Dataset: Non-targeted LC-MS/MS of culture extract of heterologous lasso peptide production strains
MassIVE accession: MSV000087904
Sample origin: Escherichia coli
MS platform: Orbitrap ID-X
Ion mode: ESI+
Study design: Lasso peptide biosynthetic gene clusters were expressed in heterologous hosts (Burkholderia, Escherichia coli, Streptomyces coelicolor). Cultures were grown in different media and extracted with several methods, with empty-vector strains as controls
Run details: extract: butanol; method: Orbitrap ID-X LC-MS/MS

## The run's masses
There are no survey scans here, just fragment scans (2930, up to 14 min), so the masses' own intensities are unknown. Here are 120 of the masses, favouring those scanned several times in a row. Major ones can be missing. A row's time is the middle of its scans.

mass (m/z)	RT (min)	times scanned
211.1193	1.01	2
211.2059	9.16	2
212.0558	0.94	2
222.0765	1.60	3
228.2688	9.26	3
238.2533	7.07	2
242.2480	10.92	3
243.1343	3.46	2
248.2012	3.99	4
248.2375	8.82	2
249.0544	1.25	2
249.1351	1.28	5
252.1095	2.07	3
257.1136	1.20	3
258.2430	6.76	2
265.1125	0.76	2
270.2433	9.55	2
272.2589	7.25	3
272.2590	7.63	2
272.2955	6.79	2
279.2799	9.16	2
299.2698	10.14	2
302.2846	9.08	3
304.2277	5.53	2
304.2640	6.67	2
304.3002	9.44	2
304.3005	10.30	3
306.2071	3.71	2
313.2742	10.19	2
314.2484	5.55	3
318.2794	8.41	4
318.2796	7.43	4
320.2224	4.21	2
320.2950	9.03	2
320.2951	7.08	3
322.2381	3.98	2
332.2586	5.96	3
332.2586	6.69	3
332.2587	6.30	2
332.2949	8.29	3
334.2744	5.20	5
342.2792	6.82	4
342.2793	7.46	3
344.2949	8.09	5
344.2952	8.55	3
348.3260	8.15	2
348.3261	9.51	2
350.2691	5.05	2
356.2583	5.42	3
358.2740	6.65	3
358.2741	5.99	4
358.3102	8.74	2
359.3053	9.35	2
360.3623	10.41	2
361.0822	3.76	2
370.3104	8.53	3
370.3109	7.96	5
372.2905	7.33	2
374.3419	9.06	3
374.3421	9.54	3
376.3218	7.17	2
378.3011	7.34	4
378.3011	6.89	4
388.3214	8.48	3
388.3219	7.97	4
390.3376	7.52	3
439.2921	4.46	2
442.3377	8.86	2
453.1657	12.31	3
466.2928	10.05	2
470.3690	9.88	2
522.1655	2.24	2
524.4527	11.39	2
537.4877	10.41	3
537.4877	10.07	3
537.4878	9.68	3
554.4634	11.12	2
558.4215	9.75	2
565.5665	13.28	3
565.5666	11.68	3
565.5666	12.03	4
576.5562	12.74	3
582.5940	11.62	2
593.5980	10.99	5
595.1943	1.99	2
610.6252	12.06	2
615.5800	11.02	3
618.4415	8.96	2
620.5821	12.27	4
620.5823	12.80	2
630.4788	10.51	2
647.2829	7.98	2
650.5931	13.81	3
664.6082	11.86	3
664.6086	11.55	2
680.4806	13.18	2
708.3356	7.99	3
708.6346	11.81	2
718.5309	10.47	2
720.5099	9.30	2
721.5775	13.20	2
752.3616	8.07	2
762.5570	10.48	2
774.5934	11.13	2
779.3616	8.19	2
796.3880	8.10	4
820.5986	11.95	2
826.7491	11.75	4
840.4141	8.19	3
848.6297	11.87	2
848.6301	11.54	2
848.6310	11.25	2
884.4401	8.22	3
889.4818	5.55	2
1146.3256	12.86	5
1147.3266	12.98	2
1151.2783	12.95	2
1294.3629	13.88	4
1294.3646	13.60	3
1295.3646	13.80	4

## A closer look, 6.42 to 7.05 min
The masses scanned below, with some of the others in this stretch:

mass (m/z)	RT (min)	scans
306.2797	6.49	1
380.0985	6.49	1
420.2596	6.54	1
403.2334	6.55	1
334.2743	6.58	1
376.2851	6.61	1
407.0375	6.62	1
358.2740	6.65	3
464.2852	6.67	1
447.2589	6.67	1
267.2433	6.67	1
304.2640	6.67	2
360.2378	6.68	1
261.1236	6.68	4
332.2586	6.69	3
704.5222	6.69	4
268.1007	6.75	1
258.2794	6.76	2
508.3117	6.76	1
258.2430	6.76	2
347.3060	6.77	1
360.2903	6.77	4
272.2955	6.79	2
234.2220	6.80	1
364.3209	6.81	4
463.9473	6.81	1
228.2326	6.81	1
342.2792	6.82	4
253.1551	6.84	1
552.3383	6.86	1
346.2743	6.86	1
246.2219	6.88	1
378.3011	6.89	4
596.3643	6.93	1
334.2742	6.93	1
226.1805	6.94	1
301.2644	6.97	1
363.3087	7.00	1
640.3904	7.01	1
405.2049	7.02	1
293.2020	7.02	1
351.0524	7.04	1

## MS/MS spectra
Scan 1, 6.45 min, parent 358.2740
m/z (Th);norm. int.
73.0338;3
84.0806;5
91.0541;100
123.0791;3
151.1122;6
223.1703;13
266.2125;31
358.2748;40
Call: Ion formula probably C23H36NO2+.
Peaks:
- 358.2748 precursor
- 151.1122 C10H15O+
- 91.0541 C7H7+
- 84.0806 C5H10N+

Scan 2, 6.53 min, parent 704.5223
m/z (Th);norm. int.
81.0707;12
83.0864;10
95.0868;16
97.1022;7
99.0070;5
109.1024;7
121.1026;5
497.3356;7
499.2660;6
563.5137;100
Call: Ion formula C38H75NO8P+; adduct and structure open.

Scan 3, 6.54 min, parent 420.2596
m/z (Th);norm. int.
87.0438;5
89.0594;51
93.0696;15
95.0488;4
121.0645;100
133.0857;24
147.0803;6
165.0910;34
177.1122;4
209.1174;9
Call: [M+NH4]+ of C20H34O8, probably OCCOCCOCCOCCOCCOCCOCCOc1ccccc1. Class: Phenol ethers.
Peaks:
- 209.1174 C12H17O3+
- 177.1122 C8H17O4+
- 165.0910 C10H13O2+
- 147.0803 C10H11O+
- 133.0857 C6H13O3+
- 121.0645 C8H9O+
- 93.0696 C7H9+
- 89.0594 C4H9O2+
- 87.0438 C4H7O2+
Structure candidates for C20H34O8 [M+NH4]+, most likely first:
- 0.78 OCCOCCOCCOCCOCCOCCOCCOc1ccccc1
- 0.22 not listed

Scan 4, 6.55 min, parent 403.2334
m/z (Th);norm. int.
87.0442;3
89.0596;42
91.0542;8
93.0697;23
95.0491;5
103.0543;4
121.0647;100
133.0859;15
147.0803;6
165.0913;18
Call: Comes out with scan 3, and the two masses fit one molecule, C20H34O8, as [M+NH4]+ there and [M+H]+ here. [M+H]+ of C20H34O8, probably OCCOCCOCCOCCOCCOCCOCCOc1ccccc1. Class: Phenol ethers.
Peaks:
- 165.0913 C10H13O2+
- 147.0803 C10H11O+
- 133.0859 C6H13O3+
- 121.0647 C8H9O+
- 95.0491 C6H7O+
- 93.0697 C7H9+
- 91.0542 C7H7+
- 89.0596 C4H9O2+
Structure candidates for C20H34O8 [M+H]+, most likely first:
- 0.71 OCCOCCOCCOCCOCCOCCOCCOc1ccccc1
- 0.29 not listed

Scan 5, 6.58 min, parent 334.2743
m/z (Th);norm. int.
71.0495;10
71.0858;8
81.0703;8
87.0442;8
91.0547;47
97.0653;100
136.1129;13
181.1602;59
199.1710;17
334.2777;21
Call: Ion formula C21H36NO2+; adduct and structure open.
Peaks:
- 334.2777 precursor
- 136.1129 C9H14N+
- 97.0653 C6H9O+
- 91.0547 C7H7+
- 87.0442 C4H7O2+
- 81.0703 C6H9+
- 71.0858 C5H11+
- 71.0495 C4H7O+

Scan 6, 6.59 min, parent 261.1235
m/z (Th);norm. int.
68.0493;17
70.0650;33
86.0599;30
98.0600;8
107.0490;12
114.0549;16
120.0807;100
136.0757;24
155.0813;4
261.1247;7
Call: Likely formula C14H16N2O3 ([M+H]+, ion C14H17N2O3+). Class: Carboxylic acids and derivatives.
Peaks:
- 261.1247 precursor
- 155.0813 C7H11N2O2+
- 136.0757 C8H10NO+
- 120.0807 C8H10N+
- 114.0549 C5H8NO2+
- 107.0490 C7H7O+
- 98.0600 C5H8NO+
- 86.0599 C4H8NO+
- 70.0650 C4H8N+
- 68.0493 C4H6N+

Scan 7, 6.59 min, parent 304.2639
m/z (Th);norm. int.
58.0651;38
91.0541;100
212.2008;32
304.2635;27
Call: Likely formula C20H34NO ([M]+, ion C20H34NO+). Class: Benzene and substituted derivatives.
Peaks:
- 304.2635 precursor
- 212.2008 C13H26NO+ (loss of C7H8)
- 91.0541 C7H7+
- 58.0651 C3H8N+
Structure candidates for C20H34NO [M]+, most likely first:
- 0.22 CC(=O)CCCCCCCCC[N+](C)(C)Cc1ccccc1 (in silico)
- 0.78 not listed

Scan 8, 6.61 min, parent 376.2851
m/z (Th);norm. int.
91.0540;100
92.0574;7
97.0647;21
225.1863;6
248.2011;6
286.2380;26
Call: Ion formula C23H38NO3+; adduct and structure open.
Peaks:
- 286.2380 C16H32NO3+ (loss of C7H6)
- 248.2011 C16H26NO+
- 97.0647 C6H9O+
- 91.0540 C7H7+
Structure candidates for C23H37NO3 [M+H]+, most likely first:
- 0.15 O=C(O)CCCCCCCCCCCCCCC(=O)NCc1ccccc1 (in silico)
- 0.85 not listed

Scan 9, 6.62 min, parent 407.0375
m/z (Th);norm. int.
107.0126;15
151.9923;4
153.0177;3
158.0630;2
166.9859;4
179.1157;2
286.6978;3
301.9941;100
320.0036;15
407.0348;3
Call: Ranked ion formulas (unconfirmed): C17H15N2O6S2+, score 0.50. Top candidate: [M+H]+ of C17H14N2O6S2. Assuming C17H15N2O6S2+: fragments: 320.0036 C14H10NO4S2+, 301.9941 C14H8NO3S2+.

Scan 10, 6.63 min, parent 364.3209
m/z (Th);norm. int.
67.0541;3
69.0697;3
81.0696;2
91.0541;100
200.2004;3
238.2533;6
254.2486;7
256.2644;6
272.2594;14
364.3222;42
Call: Tentatively benzoxonium chloride, CCCCCCCCCCCC[N+](CCO)(CCO)Cc1ccccc1 or a related isomer (C23H42NO2, [M]+). Class: Benzene and substituted derivatives.
Peaks:
- 364.3222 precursor
- 254.2486 C16H32NO+
- 238.2533 C16H32N+
- 91.0541 C7H7+

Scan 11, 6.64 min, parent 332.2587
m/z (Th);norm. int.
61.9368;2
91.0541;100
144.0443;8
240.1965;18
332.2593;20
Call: Ion formula C21H34NO2+; adduct and structure open.
Peaks:
- 332.2593 precursor
- 240.1965 C14H26NO2+ (loss of C7H8)
- 144.0443 C9H6NO+
- 91.0541 C7H7+

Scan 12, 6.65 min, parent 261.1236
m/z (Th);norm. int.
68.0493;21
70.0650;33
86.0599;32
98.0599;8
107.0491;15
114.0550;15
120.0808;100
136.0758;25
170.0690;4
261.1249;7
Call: Likely formula C14H16N2O3 ([M+H]+, ion C14H17N2O3+). Class: Carboxylic acids and derivatives.
Peaks:
- 261.1249 precursor
- 136.0758 C8H10NO+
- 120.0808 C8H10N+
- 114.0550 C5H8NO2+
- 107.0491 C7H7O+
- 98.0599 C5H8NO+
- 86.0599 C4H8NO+
- 70.0650 C4H8N+
- 68.0493 C4H6N+

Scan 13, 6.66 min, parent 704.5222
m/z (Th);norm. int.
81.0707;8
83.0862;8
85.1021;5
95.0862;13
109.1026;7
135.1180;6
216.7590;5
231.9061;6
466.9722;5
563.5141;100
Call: Ion formula C38H75NO8P+; adduct and structure open. Class: Glycerophospholipids.
Peaks:
- 563.5141 C33H72O4P+
- 95.0862 C7H11+
- 83.0862 C6H11+
- 81.0707 C6H9+

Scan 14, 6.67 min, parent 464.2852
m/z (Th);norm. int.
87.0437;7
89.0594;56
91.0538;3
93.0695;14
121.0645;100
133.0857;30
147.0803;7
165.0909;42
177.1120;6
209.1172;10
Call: Tentatively OCCOCCOCCOCCOCCOCCOCCOCCOc1ccccc1 (C22H38O9, [M+NH4]+). Class: Phenol ethers.
Peaks:
- 209.1172 C12H17O3+
- 177.1120 C8H17O4+
- 165.0909 C10H13O2+
- 147.0803 C10H11O+
- 133.0857 C6H13O3+
- 121.0645 C8H9O+
- 93.0695 C7H9+
- 89.0594 C4H9O2+
- 87.0437 C4H7O2+
Structure candidates for C22H38O9 [M+NH4]+, most likely first:
- 0.68 OCCOCCOCCOCCOCCOCCOCCOCCOc1ccccc1
- 0.32 not listed

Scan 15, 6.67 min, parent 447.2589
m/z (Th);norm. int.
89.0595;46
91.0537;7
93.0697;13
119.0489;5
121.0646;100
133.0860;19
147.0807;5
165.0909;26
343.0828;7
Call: Comes out with scan 14, and together they fit one molecule, C22H38O9, as [M+NH4]+ there and [M+H]+ here. Tentatively OCCOCCOCCOCCOCCOCCOCCOCCOc1ccccc1 (C22H38O9, [M+H]+). Class: Phenol ethers.
Peaks:
- 165.0909 C10H13O2+
- 147.0807 C10H11O+
- 133.0860 C6H13O3+
- 121.0646 C8H9O+
- 119.0489 C8H7O+
- 93.0697 C7H9+
- 91.0537 C7H7+
- 89.0595 C4H9O2+
Structure candidates for C22H38O9 [M+H]+, most likely first:
- 0.63 OCCOCCOCCOCCOCCOCCOCCOCCOc1ccccc1
- 0.37 not listed

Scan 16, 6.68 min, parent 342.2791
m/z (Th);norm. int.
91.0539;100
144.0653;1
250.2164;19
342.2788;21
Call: Ion formula C23H36NO+; adduct and structure open.
Peaks:
- 342.2788 precursor
- 250.2164 C16H28NO+ (loss of C7H8)
- 91.0539 C7H7+
Structure candidates for C23H35NO [M+H]+, most likely first:
- 0.08 1-(8-benzyl-8-azabicyclo[3.2.1]octan-3-yl)nonan-1-one, CCCCCCCCC(=O)C1CC2CCC(C1)N2Cc1ccccc1
- 0.07 1-(9-benzyl-9-azabicyclo[3.3.1]nonan-3-yl)octan-1-one, CCCCCCCC(=O)C1CC2CCCC(C1)N2Cc1ccccc1
- 0.85 not listed

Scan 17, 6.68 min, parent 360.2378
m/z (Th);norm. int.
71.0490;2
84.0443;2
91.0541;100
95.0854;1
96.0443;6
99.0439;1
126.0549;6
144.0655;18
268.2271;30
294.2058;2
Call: Ion formula probably C18H34NO6+. A better scan would help confirm this.
Peaks:
- 268.2271 C16H30NO2+ (loss of C2H4O4)
- 144.0655 C6H10NO3+
- 126.0549 C6H8NO2+
- 96.0443 C5H6NO+
- 91.0541 C7H7+

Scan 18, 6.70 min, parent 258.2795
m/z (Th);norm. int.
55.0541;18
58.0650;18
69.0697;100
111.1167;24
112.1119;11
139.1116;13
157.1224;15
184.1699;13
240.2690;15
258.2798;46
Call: Likely formula C16H35NO ([M+H]+, ion C16H36NO+).
Peaks:
- 258.2798 precursor
- 240.2690 C16H34N+ (loss of H2O)
- 112.1119 C7H14N+
- 111.1167 C8H15+
- 69.0697 C5H9+
- 58.0650 C3H8N+
- 55.0541 C4H7+

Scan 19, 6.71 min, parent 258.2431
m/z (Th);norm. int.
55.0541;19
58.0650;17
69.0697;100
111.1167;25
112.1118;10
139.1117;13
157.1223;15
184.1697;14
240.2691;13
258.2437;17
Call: Likely formula C15H31NO2 ([M+H]+, ion C15H32NO2+). Class: Fatty Acyls.
Peaks:
- 258.2437 precursor
- 184.1697 C11H22NO+ (loss of C4H10O)
- 157.1223 C9H17O2+
- 139.1117 C9H15O+
- 112.1118 C7H14N+
- 111.1167 C8H15+
- 69.0697 C5H9+
- 58.0650 C3H8N+
- 55.0541 C4H7+

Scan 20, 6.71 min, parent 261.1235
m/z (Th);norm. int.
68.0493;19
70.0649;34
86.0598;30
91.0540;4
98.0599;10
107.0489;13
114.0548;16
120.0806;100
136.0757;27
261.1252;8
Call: Likely formula C14H16N2O3 ([M+H]+, ion C14H17N2O3+). Class: Carboxylic acids and derivatives.
Peaks:
- 261.1252 precursor
- 136.0757 C8H10NO+
- 120.0806 C8H10N+
- 114.0548 C5H8NO2+
- 107.0489 C7H7O+
- 98.0599 C5H8NO+
- 86.0598 C4H8NO+
- 70.0649 C4H8N+
- 68.0493 C4H6N+

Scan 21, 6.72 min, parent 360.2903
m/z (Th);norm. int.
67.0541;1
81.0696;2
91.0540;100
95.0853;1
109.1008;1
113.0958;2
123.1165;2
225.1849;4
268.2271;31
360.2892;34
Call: Ion formula C23H38NO2+; adduct and structure open. Class: Benzene and substituted derivatives.
Peaks:
- 360.2892 precursor
- 268.2271 C16H30NO2+ (loss of C7H8)
- 225.1849 C14H25O2+
- 91.0540 C7H7+

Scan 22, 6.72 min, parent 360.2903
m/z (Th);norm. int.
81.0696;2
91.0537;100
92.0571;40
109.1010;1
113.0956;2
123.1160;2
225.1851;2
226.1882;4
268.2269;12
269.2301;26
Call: Ion formula C23H38NO2+; adduct and structure open.
Peaks:
- 268.2269 C16H30NO2+ (loss of C7H8)
- 91.0537 C7H7+

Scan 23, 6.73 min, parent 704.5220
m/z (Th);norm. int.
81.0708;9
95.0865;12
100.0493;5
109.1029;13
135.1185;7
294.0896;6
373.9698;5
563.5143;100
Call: Ion formula C38H75NO8P+; adduct and structure open. Class: Glycerophospholipids.
Peaks:
- 563.5143 C33H72O4P+
- 294.0896 C14H17NO4P+
- 81.0708 C6H9+

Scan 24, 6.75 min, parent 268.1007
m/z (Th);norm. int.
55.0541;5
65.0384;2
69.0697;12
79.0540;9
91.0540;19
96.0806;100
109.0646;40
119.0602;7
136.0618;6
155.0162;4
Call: Likely formula C13H17NO3S ([M+H]+, ion C13H18NO3S+). Class: Benzene and substituted derivatives.
Peaks:
- 109.0646 C7H9O+
- 96.0806 C6H10N+
- 91.0540 C7H7+
- 79.0540 C6H7+
- 69.0697 C5H9+
- 55.0541 C4H7+
Structure candidates, most likely first:
- 0.30 5-cyanopentyl 4-methylbenzenesulfonate, Cc1ccc(S(=O)(=O)OCCCCCC#N)cc1 as [M+H]+
- 0.07 (cyclohexylideneamino) 4-methylbenzenesulfonate, Cc1ccc(S(=O)(=O)ON=C2CCCCC2)cc1 as [M+H]+
- 0.03 6-[(4-methylphenyl)sulfonylamino]hexanoic acid, Cc1ccc(S(=O)(=O)NCCCCCC(=O)O)cc1 as [M+H-H2O]+
- 0.60 not listed

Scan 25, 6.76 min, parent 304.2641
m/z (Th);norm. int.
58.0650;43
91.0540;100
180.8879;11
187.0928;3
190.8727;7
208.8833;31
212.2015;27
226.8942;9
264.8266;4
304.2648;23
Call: Likely formula C20H34NO ([M]+, ion C20H34NO+). Class: Benzene and substituted derivatives.
Peaks:
- 304.2648 precursor
- 212.2015 C13H26NO+ (loss of C7H8)
- 91.0540 C7H7+
- 58.0650 C3H8N+
Structure candidates for C20H34NO [M]+, most likely first:
- 0.22 CC(=O)CCCCCCCCC[N+](C)(C)Cc1ccccc1 (in silico)
- 0.78 not listed

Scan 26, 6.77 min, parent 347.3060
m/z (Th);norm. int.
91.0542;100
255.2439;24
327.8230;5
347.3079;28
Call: Likely formula C22H38N2O ([M+H]+, ion C22H39N2O+).
Peaks:
- 347.3079 precursor
- 91.0542 C7H7+
Structure candidates for C22H38N2O [M+H]+, most likely first:
- 0.15 1-benzyl-1-tetradecylurea, CCCCCCCCCCCCCCN(Cc1ccccc1)C(N)=O
- 0.85 not listed

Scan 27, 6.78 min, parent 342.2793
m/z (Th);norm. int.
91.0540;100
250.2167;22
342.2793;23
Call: Ion formula C23H36NO+; adduct and structure open.
Peaks:
- 342.2793 precursor
- 250.2167 C16H28NO+ (loss of C7H8)
- 91.0540 C7H7+

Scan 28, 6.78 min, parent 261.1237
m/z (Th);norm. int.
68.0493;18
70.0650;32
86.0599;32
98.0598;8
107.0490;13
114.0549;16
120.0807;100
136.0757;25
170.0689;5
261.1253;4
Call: Likely formula C14H16N2O3 ([M+H]+, ion C14H17N2O3+). Class: Carboxylic acids and derivatives.
Peaks:
- 261.1253 precursor
- 136.0757 C8H10NO+
- 120.0807 C8H10N+
- 114.0549 C5H8NO2+
- 107.0490 C7H7O+
- 98.0598 C5H8NO+
- 86.0599 C4H8NO+
- 70.0650 C4H8N+
- 68.0493 C4H6N+

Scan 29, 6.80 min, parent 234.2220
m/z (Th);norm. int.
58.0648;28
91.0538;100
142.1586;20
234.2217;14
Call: Likely formula C16H27N ([M+H]+, ion C16H28N+). Class: Benzene and substituted derivatives.
Peaks:
- 234.2217 precursor
- 142.1586 C9H20N+ (loss of C7H8)
- 91.0538 C7H7+
- 58.0648 C3H8N+

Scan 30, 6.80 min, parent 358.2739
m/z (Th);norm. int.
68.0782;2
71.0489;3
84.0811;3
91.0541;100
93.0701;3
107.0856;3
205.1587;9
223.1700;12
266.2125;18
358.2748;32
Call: Ion formula probably C23H36NO2+.
Peaks:
- 358.2748 precursor
- 223.1700 C14H23O2+
- 205.1587 C14H21O+
- 91.0541 C7H7+

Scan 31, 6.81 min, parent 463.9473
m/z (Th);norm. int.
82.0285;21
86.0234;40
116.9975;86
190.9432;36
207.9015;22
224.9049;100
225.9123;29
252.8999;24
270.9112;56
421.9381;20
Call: Small ions: 86.0234 C3H4NO2+, 82.0285 C4H4NO+.

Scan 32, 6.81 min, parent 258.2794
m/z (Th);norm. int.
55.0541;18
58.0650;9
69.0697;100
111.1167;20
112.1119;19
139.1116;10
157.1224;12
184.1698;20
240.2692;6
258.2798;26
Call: Likely formula C16H35NO ([M+H]+, ion C16H36NO+).
Peaks:
- 258.2798 precursor
- 240.2692 C16H34N+ (loss of H2O)
- 112.1119 C7H14N+
- 111.1167 C8H15+
- 69.0697 C5H9+
- 58.0650 C3H8N+
- 55.0541 C4H7+

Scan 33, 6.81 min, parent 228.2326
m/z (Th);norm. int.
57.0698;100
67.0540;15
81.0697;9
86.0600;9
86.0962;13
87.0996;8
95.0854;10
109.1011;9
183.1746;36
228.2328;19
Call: Likely formula C14H29NO ([M+H]+, ion C14H30NO+).
Peaks:
- 228.2328 precursor
- 183.1746 C12H23O+ (loss of C2H7N)
- 109.1011 C8H13+
- 95.0854 C7H11+
- 86.0962 C5H12N+
- 86.0600 C4H8NO+
- 81.0697 C6H9+
- 67.0540 C5H7+
- 57.0698 C4H9+

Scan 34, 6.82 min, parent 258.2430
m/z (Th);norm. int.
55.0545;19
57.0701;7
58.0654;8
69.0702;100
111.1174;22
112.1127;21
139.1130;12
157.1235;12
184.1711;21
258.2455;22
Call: Likely formula C15H31NO2 ([M+H]+, ion C15H32NO2+). Class: Fatty Acyls.
Peaks:
- 258.2455 precursor
- 112.1127 C7H14N+
- 111.1174 C8H15+
- 69.0702 C5H9+
- 58.0654 C3H8N+
- 57.0701 C4H9+
- 55.0545 C4H7+

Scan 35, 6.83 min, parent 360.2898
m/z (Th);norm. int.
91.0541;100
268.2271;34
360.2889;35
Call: Ion formula C23H38NO2+; adduct and structure open. Class: Benzene and substituted derivatives.
Peaks:
- 360.2889 precursor
- 268.2271 C16H30NO2+ (loss of C7H8)
- 91.0541 C7H7+

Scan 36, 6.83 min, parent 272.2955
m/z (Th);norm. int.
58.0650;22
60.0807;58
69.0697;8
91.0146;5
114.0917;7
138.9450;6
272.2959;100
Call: Ion formula probably C17H38NO+.
Peaks:
- 272.2959 precursor
- 69.0697 C5H9+
- 60.0807 C3H10N+
- 58.0650 C3H8N+

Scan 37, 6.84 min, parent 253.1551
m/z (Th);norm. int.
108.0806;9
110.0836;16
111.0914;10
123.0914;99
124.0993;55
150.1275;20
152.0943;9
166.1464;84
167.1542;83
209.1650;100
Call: Likely formula C13H20N2O3 ([M+H]+, ion C13H21N2O3+).
Peaks:
- 209.1650 C12H21N2O+ (loss of CO2)
- 167.1542 C10H19N2+ (loss of C3H2O3)
- 150.1275 C10H16N+
- 123.0914 C7H11N2+
- 111.0914 C6H11N2+
- 108.0806 C7H10N+

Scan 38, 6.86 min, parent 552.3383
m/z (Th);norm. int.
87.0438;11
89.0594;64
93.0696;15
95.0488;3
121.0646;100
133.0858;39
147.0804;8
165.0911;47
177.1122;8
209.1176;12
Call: [M+NH4]+ of C26H46O11, probably OCCOCCOCCOCCOCCOCCOCCOCCOCCOCCOc1ccccc1. Class: Phenol ethers.
Peaks:
- 209.1176 C12H17O3+
- 177.1122 C8H17O4+
- 165.0911 C10H13O2+
- 147.0804 C10H11O+
- 133.0858 C6H13O3+
- 121.0646 C8H9O+
- 93.0696 C7H9+
- 89.0594 C4H9O2+
- 87.0438 C4H7O2+
Structure candidates for C26H46O11 [M+NH4]+, most likely first:
- 0.74 OCCOCCOCCOCCOCCOCCOCCOCCOCCOCCOc1ccccc1
- 0.26 not listed

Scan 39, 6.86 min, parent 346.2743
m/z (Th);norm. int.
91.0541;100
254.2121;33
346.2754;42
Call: Ion formula C22H36NO2+; adduct and structure open.
Peaks:
- 346.2754 precursor
- 254.2121 C15H28NO2+ (loss of C7H8)
- 91.0541 C7H7+

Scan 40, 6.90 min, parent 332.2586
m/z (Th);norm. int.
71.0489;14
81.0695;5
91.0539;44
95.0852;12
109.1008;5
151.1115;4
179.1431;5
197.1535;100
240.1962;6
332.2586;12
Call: Ion formula C21H34NO2+; adduct and structure open. Class: Benzene and substituted derivatives.
Peaks:
- 332.2586 precursor
- 240.1962 C14H26NO2+ (loss of C7H8)
- 197.1535 C12H21O2+
- 179.1431 C12H19O+
- 109.1008 C8H13+
- 95.0852 C7H11+
- 91.0539 C7H7+
- 81.0695 C6H9+
- 71.0489 C4H7O+

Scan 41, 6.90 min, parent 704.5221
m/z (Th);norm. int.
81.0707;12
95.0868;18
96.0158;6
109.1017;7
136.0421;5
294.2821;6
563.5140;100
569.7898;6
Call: Ion formula C38H75NO8P+; adduct and structure open. Class: Glycerophospholipids.
Peaks:
- 563.5140 C33H72O4P+
- 109.1017 C8H13+
- 81.0707 C6H9+

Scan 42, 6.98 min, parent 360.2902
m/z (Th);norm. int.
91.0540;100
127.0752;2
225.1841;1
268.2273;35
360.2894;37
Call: Ion formula C23H38NO2+; adduct and structure open. Class: Benzene and substituted derivatives.
Peaks:
- 360.2894 precursor
- 268.2273 C16H30NO2+ (loss of C7H8)
- 91.0540 C7H7+

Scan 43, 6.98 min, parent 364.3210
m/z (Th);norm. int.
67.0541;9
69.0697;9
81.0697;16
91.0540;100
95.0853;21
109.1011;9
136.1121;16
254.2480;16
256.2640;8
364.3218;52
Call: Ion formula probably C23H42NO2+.
Peaks:
- 364.3218 precursor
- 256.2640 C16H34NO+
- 254.2480 C16H32NO+
- 136.1121 C9H14N+
- 109.1011 C8H13+
- 95.0853 C7H11+
- 91.0540 C7H7+
- 81.0697 C6H9+
- 69.0697 C5H9+
- 67.0541 C5H7+

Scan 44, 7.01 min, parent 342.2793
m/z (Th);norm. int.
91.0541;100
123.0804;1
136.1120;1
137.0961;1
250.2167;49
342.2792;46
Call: Ion formula C23H36NO+; adduct and structure open.
Peaks:
- 342.2792 precursor
- 250.2167 C16H28NO+ (loss of C7H8)
- 91.0541 C7H7+

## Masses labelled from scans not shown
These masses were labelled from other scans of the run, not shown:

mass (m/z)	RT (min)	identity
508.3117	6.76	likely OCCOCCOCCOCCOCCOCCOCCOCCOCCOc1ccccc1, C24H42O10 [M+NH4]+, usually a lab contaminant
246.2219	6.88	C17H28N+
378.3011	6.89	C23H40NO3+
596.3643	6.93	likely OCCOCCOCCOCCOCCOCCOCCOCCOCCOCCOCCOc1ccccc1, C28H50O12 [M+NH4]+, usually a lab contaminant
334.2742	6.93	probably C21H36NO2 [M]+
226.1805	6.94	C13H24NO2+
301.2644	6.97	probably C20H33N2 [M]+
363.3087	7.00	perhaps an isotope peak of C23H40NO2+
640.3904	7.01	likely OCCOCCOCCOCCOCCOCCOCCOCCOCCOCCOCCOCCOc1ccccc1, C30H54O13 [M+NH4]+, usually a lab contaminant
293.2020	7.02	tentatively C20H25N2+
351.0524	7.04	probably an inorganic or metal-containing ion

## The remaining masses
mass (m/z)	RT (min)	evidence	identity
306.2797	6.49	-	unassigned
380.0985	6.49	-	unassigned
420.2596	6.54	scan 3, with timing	probably [M+NH4]+ of the molecule that gives 403.2334 (likely OCCOCCOCCOCCOCCOCCOCCOc1ccccc1), usually a lab contaminant
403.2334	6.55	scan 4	likely OCCOCCOCCOCCOCCOCCOCCOc1ccccc1, C20H34O8 [M+H]+, usually a lab contaminant
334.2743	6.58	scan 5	C21H36NO2+
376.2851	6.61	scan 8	C23H38NO3+
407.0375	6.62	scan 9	unassigned
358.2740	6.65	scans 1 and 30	tentatively C23H36NO2+
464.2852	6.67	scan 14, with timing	probably [M+NH4]+ of the molecule that gives 447.2589 (tentatively OCCOCCOCCOCCOCCOCCOCCOCCOc1ccccc1), usually a lab contaminant
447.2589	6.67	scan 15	tentatively OCCOCCOCCOCCOCCOCCOCCOCCOc1ccccc1, C22H38O9 [M+H]+, usually a lab contaminant
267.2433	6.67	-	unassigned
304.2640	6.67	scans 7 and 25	probably C20H34NO [M]+
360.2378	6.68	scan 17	tentatively C18H34NO6+
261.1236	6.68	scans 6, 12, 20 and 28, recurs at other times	probably C14H16N2O3 [M+H]+ (perhaps background, or a peak's tail)
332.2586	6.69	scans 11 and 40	C21H34NO2+
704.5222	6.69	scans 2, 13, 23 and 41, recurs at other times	probably C38H75NO8P+ (perhaps background, or a peak's tail)
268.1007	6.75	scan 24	probably C13H17NO3S [M+H]+
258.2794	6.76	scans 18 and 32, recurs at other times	probably C16H35NO [M+H]+ (perhaps background, or a peak's tail)
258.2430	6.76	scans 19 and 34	probably C15H31NO2 [M+H]+
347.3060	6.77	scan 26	probably C22H38N2O [M+H]+
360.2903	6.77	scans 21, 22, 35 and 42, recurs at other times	C23H38NO2+ (perhaps background, or a peak's tail)
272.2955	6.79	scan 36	tentatively C17H38NO+
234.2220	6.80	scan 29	probably C16H27N [M+H]+
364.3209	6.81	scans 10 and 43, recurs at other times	tentatively benzoxonium chloride or an isomer, C23H42NO2 [M]+, usually a lab contaminant (perhaps background, or a peak's tail)
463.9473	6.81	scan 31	unassigned
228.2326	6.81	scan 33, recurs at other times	probably C14H29NO [M+H]+ (perhaps background, or a peak's tail)
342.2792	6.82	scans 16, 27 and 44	C23H36NO+
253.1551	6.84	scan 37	probably C13H20N2O3 [M+H]+
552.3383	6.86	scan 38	likely OCCOCCOCCOCCOCCOCCOCCOCCOCCOCCOc1ccccc1, C26H46O11 [M+NH4]+, usually a lab contaminant
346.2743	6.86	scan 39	C22H36NO2+
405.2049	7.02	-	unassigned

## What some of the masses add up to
- At 6.55 min, 2 masses probably come from one molecule, likely OCCOCCOCCOCCOCCOCCOCCOc1ccccc1 (C20H34O8), usually a lab contaminant: 403.2334 [M+H]+ and 420.2596 [M+NH4]+.
- At 6.67 min, 2 masses probably come from one molecule, tentatively OCCOCCOCCOCCOCCOCCOCCOCCOc1ccccc1 (C22H38O9), usually a lab contaminant: 447.2589 [M+H]+ and 464.2852 [M+NH4]+.